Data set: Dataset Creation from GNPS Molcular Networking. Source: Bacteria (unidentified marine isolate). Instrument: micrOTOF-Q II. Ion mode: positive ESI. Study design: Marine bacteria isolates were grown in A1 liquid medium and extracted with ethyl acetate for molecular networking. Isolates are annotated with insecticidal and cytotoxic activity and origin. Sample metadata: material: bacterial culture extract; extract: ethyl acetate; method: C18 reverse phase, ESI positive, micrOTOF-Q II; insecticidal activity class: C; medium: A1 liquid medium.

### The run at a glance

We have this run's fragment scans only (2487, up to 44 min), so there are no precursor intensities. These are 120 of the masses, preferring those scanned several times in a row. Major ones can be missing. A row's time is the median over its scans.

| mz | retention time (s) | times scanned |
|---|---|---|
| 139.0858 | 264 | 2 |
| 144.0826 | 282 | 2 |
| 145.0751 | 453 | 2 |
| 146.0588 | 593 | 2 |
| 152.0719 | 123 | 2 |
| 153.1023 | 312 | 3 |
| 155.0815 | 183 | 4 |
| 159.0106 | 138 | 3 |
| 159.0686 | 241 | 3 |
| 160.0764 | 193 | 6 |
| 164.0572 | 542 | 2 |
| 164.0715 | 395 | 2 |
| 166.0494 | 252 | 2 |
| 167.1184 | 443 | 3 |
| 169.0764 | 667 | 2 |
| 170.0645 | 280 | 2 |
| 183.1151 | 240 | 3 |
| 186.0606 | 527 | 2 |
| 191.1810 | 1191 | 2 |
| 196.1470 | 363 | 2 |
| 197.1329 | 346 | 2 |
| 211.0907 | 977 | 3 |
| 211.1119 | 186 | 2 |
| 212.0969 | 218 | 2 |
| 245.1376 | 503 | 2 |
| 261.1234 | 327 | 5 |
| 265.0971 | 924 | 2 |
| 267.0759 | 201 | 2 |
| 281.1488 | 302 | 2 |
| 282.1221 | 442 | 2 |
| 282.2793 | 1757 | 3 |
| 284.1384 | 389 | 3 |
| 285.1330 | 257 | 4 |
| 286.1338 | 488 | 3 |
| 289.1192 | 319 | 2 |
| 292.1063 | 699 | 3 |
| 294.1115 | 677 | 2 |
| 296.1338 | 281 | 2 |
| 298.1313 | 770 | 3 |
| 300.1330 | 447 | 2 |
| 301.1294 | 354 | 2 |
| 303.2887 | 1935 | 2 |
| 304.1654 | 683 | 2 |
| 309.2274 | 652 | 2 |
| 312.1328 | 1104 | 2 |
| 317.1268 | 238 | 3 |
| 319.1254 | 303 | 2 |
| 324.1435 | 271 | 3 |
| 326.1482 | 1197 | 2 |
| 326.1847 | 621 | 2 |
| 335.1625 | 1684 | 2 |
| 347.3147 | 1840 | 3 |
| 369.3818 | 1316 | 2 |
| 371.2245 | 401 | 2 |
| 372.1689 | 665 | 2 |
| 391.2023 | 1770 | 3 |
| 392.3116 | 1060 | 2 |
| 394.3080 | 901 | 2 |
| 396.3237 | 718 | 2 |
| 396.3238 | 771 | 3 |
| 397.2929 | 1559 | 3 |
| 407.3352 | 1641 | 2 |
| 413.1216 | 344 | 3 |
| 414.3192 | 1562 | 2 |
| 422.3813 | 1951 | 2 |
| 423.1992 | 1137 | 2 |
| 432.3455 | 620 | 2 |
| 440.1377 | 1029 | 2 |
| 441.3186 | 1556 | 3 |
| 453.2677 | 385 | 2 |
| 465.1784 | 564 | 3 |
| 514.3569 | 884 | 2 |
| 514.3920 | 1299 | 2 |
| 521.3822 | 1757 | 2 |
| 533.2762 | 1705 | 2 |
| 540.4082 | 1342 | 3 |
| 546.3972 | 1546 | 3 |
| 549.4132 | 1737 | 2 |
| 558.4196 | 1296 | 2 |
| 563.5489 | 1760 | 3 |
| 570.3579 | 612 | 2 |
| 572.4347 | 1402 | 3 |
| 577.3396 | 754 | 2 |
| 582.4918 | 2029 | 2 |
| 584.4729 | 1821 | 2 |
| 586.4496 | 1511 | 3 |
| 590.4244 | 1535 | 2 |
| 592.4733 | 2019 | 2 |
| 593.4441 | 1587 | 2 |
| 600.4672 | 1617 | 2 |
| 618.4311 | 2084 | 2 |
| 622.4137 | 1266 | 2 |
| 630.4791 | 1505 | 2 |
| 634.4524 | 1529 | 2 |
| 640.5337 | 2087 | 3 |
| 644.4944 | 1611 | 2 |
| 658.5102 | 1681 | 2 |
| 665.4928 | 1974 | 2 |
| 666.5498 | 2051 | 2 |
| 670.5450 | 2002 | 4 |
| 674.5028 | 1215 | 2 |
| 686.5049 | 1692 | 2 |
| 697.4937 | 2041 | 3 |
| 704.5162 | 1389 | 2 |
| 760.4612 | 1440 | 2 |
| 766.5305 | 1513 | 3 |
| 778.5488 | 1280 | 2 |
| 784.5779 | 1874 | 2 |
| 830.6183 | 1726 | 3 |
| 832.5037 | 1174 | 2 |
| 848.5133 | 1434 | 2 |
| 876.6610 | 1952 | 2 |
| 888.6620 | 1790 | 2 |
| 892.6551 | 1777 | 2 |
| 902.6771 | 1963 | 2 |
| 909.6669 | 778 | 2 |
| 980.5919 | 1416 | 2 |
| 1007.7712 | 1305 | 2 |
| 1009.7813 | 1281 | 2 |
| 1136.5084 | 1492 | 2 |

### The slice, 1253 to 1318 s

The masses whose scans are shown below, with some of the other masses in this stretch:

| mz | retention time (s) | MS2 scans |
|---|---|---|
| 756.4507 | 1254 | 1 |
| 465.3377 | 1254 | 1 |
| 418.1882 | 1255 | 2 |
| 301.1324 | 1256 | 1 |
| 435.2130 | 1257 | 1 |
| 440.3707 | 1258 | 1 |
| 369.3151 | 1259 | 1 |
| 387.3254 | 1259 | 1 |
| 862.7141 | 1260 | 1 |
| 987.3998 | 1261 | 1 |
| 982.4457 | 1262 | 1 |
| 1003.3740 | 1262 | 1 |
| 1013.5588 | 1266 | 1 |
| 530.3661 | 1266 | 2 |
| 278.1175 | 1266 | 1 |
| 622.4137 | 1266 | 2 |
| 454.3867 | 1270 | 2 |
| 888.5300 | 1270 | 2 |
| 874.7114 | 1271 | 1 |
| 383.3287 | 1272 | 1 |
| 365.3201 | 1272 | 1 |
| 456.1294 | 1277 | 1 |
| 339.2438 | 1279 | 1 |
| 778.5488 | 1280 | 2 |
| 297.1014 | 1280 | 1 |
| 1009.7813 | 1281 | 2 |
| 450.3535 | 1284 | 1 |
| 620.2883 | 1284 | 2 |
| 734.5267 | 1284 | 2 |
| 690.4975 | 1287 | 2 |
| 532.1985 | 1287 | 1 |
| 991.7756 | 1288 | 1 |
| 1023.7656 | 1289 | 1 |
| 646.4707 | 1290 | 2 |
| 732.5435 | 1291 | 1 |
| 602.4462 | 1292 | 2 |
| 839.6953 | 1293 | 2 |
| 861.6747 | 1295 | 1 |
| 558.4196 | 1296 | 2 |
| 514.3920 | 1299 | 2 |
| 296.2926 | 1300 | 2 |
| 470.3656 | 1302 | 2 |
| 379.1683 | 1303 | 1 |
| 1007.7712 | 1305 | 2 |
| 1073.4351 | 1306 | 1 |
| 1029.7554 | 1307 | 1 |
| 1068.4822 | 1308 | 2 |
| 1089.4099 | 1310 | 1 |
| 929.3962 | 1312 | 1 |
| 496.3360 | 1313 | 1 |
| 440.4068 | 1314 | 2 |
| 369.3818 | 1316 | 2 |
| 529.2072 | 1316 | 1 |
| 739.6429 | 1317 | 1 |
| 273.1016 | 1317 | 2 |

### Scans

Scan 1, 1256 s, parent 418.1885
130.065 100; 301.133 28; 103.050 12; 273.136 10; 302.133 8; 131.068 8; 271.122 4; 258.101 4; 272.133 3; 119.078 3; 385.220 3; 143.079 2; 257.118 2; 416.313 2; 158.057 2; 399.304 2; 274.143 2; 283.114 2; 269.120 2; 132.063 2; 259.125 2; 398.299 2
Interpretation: No annotation.

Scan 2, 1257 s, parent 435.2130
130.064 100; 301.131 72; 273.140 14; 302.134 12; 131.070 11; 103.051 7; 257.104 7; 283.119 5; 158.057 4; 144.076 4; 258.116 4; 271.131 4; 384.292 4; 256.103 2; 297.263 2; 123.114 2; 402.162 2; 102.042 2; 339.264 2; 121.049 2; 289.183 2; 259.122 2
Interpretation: Tentative formulas, best first: C22H31N2O7+, score 0.14.

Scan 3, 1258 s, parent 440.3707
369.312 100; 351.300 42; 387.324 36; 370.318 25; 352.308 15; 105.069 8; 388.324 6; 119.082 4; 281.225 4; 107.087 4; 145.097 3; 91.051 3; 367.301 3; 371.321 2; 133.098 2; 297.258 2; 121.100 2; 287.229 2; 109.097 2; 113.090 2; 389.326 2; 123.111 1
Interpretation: [M+NH4]+ of C26H46O4; a weak lead is CC(CCC(C)(C)O)C1CCC2C3C(O)CC4CC(O)CCC4(C)C3CC(O)C12C or something close to it.
Peak assignments: m/z 105.069 C8H9+ | m/z 351.300 C26H39+ | m/z 369.312 C26H41O+ | m/z 387.324 C26H43O2+ loss of 2 H2O + NH3
Possible structures for C26H46O4 [M+NH4]+ (probability): CC(CCC(C)(C)O)C1CCC2C3C(O)CC4CC(O)CCC4(C)C3CC(O)C12C: 0.23 | CCC(O)CCC(C)C1CCC2C3C(O)CC4CC(O)CCC4(C)C3CC(O)C12C: 0.10 | other: 0.67

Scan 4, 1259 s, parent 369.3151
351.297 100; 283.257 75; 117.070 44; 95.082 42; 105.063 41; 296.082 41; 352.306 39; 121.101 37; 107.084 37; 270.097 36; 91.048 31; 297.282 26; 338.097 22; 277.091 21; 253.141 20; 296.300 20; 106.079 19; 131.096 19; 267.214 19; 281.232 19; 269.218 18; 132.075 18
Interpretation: Best ion formula, uncertain: C26H41O+. This ion alone may not settle the call. Some main peaks are unassigned, so the spectrum may be mixed.

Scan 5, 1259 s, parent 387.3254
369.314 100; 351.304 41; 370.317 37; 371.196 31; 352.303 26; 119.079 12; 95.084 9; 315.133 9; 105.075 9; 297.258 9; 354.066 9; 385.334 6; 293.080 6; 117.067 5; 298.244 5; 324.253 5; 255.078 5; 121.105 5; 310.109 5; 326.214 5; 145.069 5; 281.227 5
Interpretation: Comes out with scan 3, and together they fit one molecule, C26H46O4, as [M+NH4]+ there and [M+H-2H2O]+ here. So this ion is probably C26H43O2+.
Peak assignments: m/z 95.084 C7H11+ | m/z 297.258 C22H33+ loss of C4H10O2 | m/z 351.304 C26H39+ loss of 2 H2O | m/z 369.314 C26H41O+ loss of H2O

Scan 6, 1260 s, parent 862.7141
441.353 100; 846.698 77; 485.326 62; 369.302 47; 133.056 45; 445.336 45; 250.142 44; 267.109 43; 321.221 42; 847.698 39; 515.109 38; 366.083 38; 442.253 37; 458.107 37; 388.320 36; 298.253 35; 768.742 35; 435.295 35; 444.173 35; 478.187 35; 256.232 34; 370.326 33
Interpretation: Appears at about the same time as scan 3, and together they fit one molecule, C26H46O4, as [M+NH4]+ there and [2M+NH4]+ here. That would make the ion C52H96NO8+.
Peak assignments: m/z 250.142 C14H20NO3+ | m/z 298.253 C21H32N+ | m/z 321.221 C23H29O+ | m/z 370.326 C22H44NO3+ | m/z 388.320 C25H42NO2+ | m/z 435.295 C22H43O8+

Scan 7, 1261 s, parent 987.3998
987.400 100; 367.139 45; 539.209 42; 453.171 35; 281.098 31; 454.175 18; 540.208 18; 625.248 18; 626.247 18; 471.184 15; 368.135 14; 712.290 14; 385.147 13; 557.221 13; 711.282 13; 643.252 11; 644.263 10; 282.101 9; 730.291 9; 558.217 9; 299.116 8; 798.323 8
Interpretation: C44H68NaO23+; most likely C44H68O23 as [M+Na]+. No structure assigned.
Possible structures for C44H68O23 [M+Na]+ (probability): CC(O)CC(=O)OC(C)CC(=O)OC(C)CC(=O)OC(C)CC(=O)OC(C)CC(=O)OC(C)CC(=O)OC(C)CC(=O)OC(C)CC(=O)OC(C)CC(=O)OC(C)CC(=O)OC(C)CC(=O)O (in silico): 0.20 | other: 0.80

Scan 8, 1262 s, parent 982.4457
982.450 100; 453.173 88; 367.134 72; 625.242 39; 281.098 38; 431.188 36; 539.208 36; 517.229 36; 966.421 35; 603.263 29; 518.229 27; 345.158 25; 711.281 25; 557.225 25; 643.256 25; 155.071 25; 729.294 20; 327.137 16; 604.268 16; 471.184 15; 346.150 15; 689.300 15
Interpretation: Comes out with scan 7, and together they fit one molecule, C44H68O23, as [M+Na]+ there and [M+NH4]+ here. So this ion is probably C44H72NO23+.
Peak assignments: m/z 155.071 C8H11O3+ | m/z 281.098 C14H17O6+ | m/z 327.137 C23H19O2+ | m/z 345.158 C27H21+ | m/z 346.150 C15H24NO8+ | m/z 471.184 C22H31O11+ | m/z 518.229 C34H32NO4+ | m/z 603.263 C28H43O14+ | m/z 625.242 C30H41O14+ | m/z 711.281 C27H51O21+ | m/z 966.421 C43H68NO23+ loss of CH4 | m/z 982.450 precursor

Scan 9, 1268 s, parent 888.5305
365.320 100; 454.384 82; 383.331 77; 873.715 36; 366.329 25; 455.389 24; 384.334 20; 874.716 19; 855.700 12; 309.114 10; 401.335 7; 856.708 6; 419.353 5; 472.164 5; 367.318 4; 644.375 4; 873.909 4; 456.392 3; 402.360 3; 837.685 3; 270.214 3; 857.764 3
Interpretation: Best ion formula, uncertain: C45H78NO16+.
Peak assignments: m/z 309.114 C12H21O9+ | m/z 365.320 C27H41+ | m/z 367.318 C23H43O3+ | m/z 383.331 C27H43O+ | m/z 401.335 C27H45O2+ | m/z 454.384 C27H52NO4+

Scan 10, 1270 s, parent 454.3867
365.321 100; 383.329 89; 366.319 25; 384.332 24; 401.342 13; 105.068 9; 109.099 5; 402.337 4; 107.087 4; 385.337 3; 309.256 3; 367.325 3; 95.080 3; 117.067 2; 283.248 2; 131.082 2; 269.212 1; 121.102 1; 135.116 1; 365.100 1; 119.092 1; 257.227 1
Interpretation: Best ion formula, uncertain: C27H52NO4+. Class: Steroids and steroid derivatives.
Peak assignments: m/z 105.068 C8H9+ | m/z 107.087 C8H11+ | m/z 365.321 C27H41+ | m/z 383.329 C27H43O+ | m/z 401.342 C27H45O2+ loss of 2 H2O + NH3 | m/z 402.337 C26H44NO2+
Possible structures for C27H48O4 [M+NH4]+ (probability): Cholestane-3,7,12,25-tetrol, CC(CCCC(C)(C)O)C1CCC2C3C(O)CC4CC(O)CCC4(C)C3CC(O)C12C: 0.08 | 5beta-Cholestane-3alpha,7alpha,12alpha,23-tetrol, CC(C)CC(O)CC(C)C1CCC2C3C(O)CC4CC(O)CCC4(C)C3CC(O)C12C: 0.05 | 5beta-cholestane-3alpha,7alpha,12alpha,24-tetrol, CC(C)C(O)CCC(C)C1CCC2C3C(O)CC4CC(O)CCC4(C)C3CC(O)C12C: 0.04 | 5beta-cholestane-3alpha,7alpha,12alpha,26-tetrol, CC(CO)CCCC(C)C1CCC2C3C(O)CC4CC(O)CCC4(C)C3CC(O)C12C: 0.03 | other: 0.80

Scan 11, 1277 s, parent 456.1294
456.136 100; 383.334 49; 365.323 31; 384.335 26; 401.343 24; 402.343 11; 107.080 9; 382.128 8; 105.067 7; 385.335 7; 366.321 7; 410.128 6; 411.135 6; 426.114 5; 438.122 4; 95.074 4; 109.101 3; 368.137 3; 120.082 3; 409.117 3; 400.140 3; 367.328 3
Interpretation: Neutral losses: CH2O to 426.114, C2H2O3 to 382.128. Low-mass fragments fit 109.101 C8H13+.

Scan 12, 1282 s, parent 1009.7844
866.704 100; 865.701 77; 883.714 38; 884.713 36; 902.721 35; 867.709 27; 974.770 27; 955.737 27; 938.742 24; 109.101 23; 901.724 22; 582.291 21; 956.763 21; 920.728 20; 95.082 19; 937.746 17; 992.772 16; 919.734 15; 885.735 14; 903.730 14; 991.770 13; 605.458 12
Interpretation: Neutral losses: H2O to 991.770.

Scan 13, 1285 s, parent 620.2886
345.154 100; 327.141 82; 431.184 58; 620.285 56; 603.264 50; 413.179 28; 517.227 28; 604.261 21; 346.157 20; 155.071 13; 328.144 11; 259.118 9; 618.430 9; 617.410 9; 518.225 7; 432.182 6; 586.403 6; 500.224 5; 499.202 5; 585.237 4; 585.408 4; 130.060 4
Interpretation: Best ion formula, uncertain: C28H46NO14+.
Peak assignments: m/z 155.071 C8H11O3+ | m/z 259.118 C12H19O6+ | m/z 327.141 C16H23O7+ | m/z 345.154 C16H25O8+ | m/z 413.179 C20H29O9+ | m/z 431.184 C20H31O10+ | m/z 432.182 C19H30NO10+ | m/z 499.202 C20H35O14+ | m/z 500.224 C27H34NO8+ | m/z 517.227 C24H37O12+ | m/z 518.225 C23H36NO12+ | m/z 603.264 C28H43O14+ loss of NH3 | m/z 604.261 C27H42NO14+ loss of CH4 | m/z 620.285 precursor

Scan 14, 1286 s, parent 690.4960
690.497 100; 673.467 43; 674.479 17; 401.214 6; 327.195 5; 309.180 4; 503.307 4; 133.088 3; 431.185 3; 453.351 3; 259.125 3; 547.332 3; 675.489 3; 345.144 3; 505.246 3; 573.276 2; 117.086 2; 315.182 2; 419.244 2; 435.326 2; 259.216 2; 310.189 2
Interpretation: Neutral losses: NH3 to 673.467. Tentative formulas, best first: C46H64N3O2+, score 0.10.

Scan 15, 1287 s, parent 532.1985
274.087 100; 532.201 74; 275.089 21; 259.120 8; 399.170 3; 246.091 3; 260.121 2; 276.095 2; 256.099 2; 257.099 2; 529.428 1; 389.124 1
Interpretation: Tentative formulas, best first: C30H30NO8+, score 0.10.

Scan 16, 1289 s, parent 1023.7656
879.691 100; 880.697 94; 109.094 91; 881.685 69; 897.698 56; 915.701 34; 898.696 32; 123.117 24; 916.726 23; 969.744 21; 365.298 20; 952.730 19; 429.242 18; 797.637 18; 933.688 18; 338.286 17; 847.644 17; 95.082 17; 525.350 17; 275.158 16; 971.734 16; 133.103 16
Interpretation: Low-mass fragments fit 123.117 C9H15+.

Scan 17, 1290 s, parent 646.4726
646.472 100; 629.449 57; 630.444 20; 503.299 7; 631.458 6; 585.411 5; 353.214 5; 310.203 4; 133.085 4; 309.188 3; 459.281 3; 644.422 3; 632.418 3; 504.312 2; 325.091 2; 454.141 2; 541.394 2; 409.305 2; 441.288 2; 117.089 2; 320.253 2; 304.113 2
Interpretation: Tentative formulas, best first: C35H68NO7S+, score 0.14; C37H64N3O6+, score 0.12.

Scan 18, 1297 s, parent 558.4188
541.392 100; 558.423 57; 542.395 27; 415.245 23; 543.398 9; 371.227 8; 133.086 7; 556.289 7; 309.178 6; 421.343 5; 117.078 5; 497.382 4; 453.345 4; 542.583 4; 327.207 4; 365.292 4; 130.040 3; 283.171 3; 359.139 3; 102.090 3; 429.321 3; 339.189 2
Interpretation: Neutral losses: NH3 to 541.392.

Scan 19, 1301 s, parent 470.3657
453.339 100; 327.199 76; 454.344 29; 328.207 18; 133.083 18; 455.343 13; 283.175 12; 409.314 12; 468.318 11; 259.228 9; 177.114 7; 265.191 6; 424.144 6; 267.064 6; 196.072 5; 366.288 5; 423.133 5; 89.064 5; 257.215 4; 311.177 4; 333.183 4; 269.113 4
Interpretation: Neutral losses: NH3 to 453.339.

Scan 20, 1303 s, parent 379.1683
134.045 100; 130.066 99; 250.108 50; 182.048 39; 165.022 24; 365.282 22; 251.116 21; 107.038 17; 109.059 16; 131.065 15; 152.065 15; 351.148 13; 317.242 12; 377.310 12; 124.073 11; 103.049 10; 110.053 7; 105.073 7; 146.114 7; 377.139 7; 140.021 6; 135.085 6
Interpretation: Tentative formulas, best first: C19H27N2O4S+, score 0.15.

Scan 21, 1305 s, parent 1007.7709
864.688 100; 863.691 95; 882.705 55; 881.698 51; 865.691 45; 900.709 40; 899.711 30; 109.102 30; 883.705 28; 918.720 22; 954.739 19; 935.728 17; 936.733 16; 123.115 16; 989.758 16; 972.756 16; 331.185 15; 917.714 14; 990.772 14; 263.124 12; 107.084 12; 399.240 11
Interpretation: Neutral losses: H2O to 989.758. Low-mass fragments fit 109.102 C8H13+.

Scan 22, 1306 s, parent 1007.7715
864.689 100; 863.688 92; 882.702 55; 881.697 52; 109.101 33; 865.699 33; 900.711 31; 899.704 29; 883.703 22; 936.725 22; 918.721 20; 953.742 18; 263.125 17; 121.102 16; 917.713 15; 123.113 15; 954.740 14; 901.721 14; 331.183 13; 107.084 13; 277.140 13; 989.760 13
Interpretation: Neutral losses: H2O to 989.760, 3 H2O to 953.742. Low-mass fragments fit 121.102 C9H13+.

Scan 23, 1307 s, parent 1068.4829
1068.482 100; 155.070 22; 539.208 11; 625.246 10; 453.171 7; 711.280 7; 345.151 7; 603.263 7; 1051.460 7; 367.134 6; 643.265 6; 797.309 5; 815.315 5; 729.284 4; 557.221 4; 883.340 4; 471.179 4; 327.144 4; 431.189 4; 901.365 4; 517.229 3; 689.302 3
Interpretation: Best ion formula, uncertain: C48H78NO25+. This ion alone may not settle the call.
Peak assignments: m/z 155.070 C8H11O3+ | m/z 327.144 C16H23O7+ | m/z 345.151 C16H25O8+ | m/z 431.189 C20H31O10+ | m/z 603.263 C28H43O14+ | m/z 643.265 C23H47O20+ | m/z 729.284 C30H49O20+ | m/z 797.309 C34H53O21+ | m/z 815.315 C34H55O22+ | m/z 883.340 C38H59O23+ | m/z 1051.460 C48H75O25+ loss of NH3 | m/z 1068.482 precursor

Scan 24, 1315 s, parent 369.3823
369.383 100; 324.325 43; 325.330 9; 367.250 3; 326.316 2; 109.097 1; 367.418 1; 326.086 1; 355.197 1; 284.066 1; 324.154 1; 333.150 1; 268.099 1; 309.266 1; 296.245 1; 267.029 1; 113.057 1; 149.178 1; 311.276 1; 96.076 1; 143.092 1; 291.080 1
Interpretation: C23H49N2O+; most likely C23H48N2O as [M+H]+. No structure assigned.
Peak assignments: m/z 324.325 C21H42NO+ loss of C2H7N | m/z 369.383 precursor
Possible structures for C23H48N2O [M+H]+ (probability): Stearamidopropyl dimethylamine, CCCCCCCCCCCCCCCCCC(=O)NCCCN(C)C: 0.46 | N-[3-(dimethylamino)propyl]-16-methylheptadecanamide, CC(C)CCCCCCCCCCCCCCC(=O)NCCCN(C)C: 0.03 | other: 0.51

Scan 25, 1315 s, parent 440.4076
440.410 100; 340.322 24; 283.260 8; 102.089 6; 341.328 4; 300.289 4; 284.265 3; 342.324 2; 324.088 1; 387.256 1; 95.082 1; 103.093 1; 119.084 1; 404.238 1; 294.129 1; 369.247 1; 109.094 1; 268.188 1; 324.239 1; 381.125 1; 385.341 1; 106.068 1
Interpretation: Tentative formulas, best first: C27H54NO3+, score 0.65. If right, neutral C27H53NO3, [M+H]+. If C27H54NO3+: assigned ions: 340.322 C21H42NO2+, 300.289 C18H38NO2+, 283.260 C18H35O2+, 102.089 C5H12NO+.

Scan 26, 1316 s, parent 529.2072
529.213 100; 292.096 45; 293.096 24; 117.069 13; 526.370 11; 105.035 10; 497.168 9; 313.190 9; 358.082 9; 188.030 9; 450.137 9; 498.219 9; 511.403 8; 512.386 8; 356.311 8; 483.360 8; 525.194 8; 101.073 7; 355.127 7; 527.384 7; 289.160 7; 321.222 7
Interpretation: Likely Asperphenamate, O=C(NC(COC(=O)C(Cc1ccccc1)NC(=O)c1ccccc1)Cc1ccccc1)c1ccccc1 (C32H30N2O4, [M+Na]+).

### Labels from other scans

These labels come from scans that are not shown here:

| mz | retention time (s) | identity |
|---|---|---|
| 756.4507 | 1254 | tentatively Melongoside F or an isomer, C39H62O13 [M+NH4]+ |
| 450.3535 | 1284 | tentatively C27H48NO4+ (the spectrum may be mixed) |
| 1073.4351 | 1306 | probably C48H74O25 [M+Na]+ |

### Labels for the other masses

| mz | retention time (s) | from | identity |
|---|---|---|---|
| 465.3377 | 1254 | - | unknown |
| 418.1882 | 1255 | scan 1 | unknown |
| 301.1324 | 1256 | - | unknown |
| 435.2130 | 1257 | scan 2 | unknown |
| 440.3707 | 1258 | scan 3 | tentatively CC(CCC(C)(C)O)C1CCC2C3C(O)CC4CC(O)CCC4(C)C3CC(O)C12C or an isomer, C26H46O4 [M+NH4]+ |
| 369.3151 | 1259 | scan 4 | tentatively C26H41O+ (the spectrum may be mixed) |
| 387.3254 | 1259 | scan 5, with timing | probably [M+H-2H2O]+ of the molecule that gives 440.3707 (C26H46O4) |
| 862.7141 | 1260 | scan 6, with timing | probably [2M+NH4]+ of the molecule that gives 440.3707 (C26H46O4) |
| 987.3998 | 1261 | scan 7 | probably C44H68O23 [M+Na]+ |
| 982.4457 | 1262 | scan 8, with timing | probably [M+NH4]+ of the molecule that gives 987.3998 (C44H68O23) |
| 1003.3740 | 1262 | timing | probably [M+K]+ of the molecule that gives 987.3998 (C44H68O23) |
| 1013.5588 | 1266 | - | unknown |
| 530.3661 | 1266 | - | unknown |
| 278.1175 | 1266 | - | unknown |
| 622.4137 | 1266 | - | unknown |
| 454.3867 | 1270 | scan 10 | tentatively C27H52NO4+ |
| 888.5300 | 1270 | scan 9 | tentatively C45H78NO16+ |
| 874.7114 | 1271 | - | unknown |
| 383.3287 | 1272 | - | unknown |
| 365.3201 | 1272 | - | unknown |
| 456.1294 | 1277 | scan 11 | unknown |
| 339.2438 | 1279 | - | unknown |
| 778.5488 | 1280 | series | probably a PEG-type polymer or detergent, in a series 44.026 Da apart in neutral mass |
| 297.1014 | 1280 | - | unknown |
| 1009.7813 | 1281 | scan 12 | unknown |
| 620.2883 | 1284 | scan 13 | tentatively C28H46NO14+ |
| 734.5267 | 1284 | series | probably a PEG-type polymer or detergent, in a series 44.026 Da apart in neutral mass |
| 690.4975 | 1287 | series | probably a PEG-type polymer or detergent, in a series 44.026 Da apart in neutral mass |
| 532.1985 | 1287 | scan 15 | unknown |
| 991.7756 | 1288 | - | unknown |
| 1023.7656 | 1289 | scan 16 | unknown |
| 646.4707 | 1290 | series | probably a PEG-type polymer or detergent, in a series 44.026 Da apart in neutral mass |
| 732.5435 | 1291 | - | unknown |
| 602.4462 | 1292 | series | probably a PEG-type polymer or detergent, in a series 44.026 Da apart in neutral mass |
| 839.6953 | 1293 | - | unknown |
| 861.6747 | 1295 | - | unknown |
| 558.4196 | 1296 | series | probably a PEG-type polymer or detergent, in a series 44.026 Da apart in neutral mass |
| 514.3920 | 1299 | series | probably a PEG-type polymer or detergent, in a series 44.026 Da apart in neutral mass |
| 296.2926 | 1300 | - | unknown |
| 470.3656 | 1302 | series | probably a PEG-type polymer or detergent, in a series 44.026 Da apart in neutral mass |
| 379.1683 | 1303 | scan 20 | unknown |
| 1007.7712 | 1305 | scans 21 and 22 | unknown |
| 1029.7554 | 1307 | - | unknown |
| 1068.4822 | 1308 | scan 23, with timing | probably [M+NH4]+ of the molecule that gives 1073.4351 (C48H74O25) |
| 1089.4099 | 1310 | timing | probably [M+K]+ of the molecule that gives 1073.4351 (C48H74O25) |
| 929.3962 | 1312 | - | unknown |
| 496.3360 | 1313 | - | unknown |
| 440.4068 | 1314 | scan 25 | unknown |
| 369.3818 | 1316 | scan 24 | probably C23H48N2O [M+H]+ |
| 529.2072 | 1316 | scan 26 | likely Asperphenamate, C32H30N2O4 [M+Na]+ |
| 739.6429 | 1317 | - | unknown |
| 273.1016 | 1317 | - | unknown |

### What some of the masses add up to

- At 1258 s, 3 masses probably come from one molecule, tentatively CC(CCC(C)(C)O)C1CCC2C3C(O)CC4CC(O)CCC4(C)C3CC(O)C12C or an isomer (C26H46O4): 440.3707 [M+NH4]+, 387.3254 [M+H-2H2O]+ and 862.7141 [2M+NH4]+.
- At 1261 s, 3 masses probably come from one molecule, C44H68O23: 987.3998 [M+Na]+, 982.4457 [M+NH4]+ and 1003.3740 [M+K]+.
- At 1306 s, 3 masses probably come from one molecule, C48H74O25: 1073.4351 [M+Na]+, 1068.4822 [M+NH4]+ and 1089.4099 [M+K]+.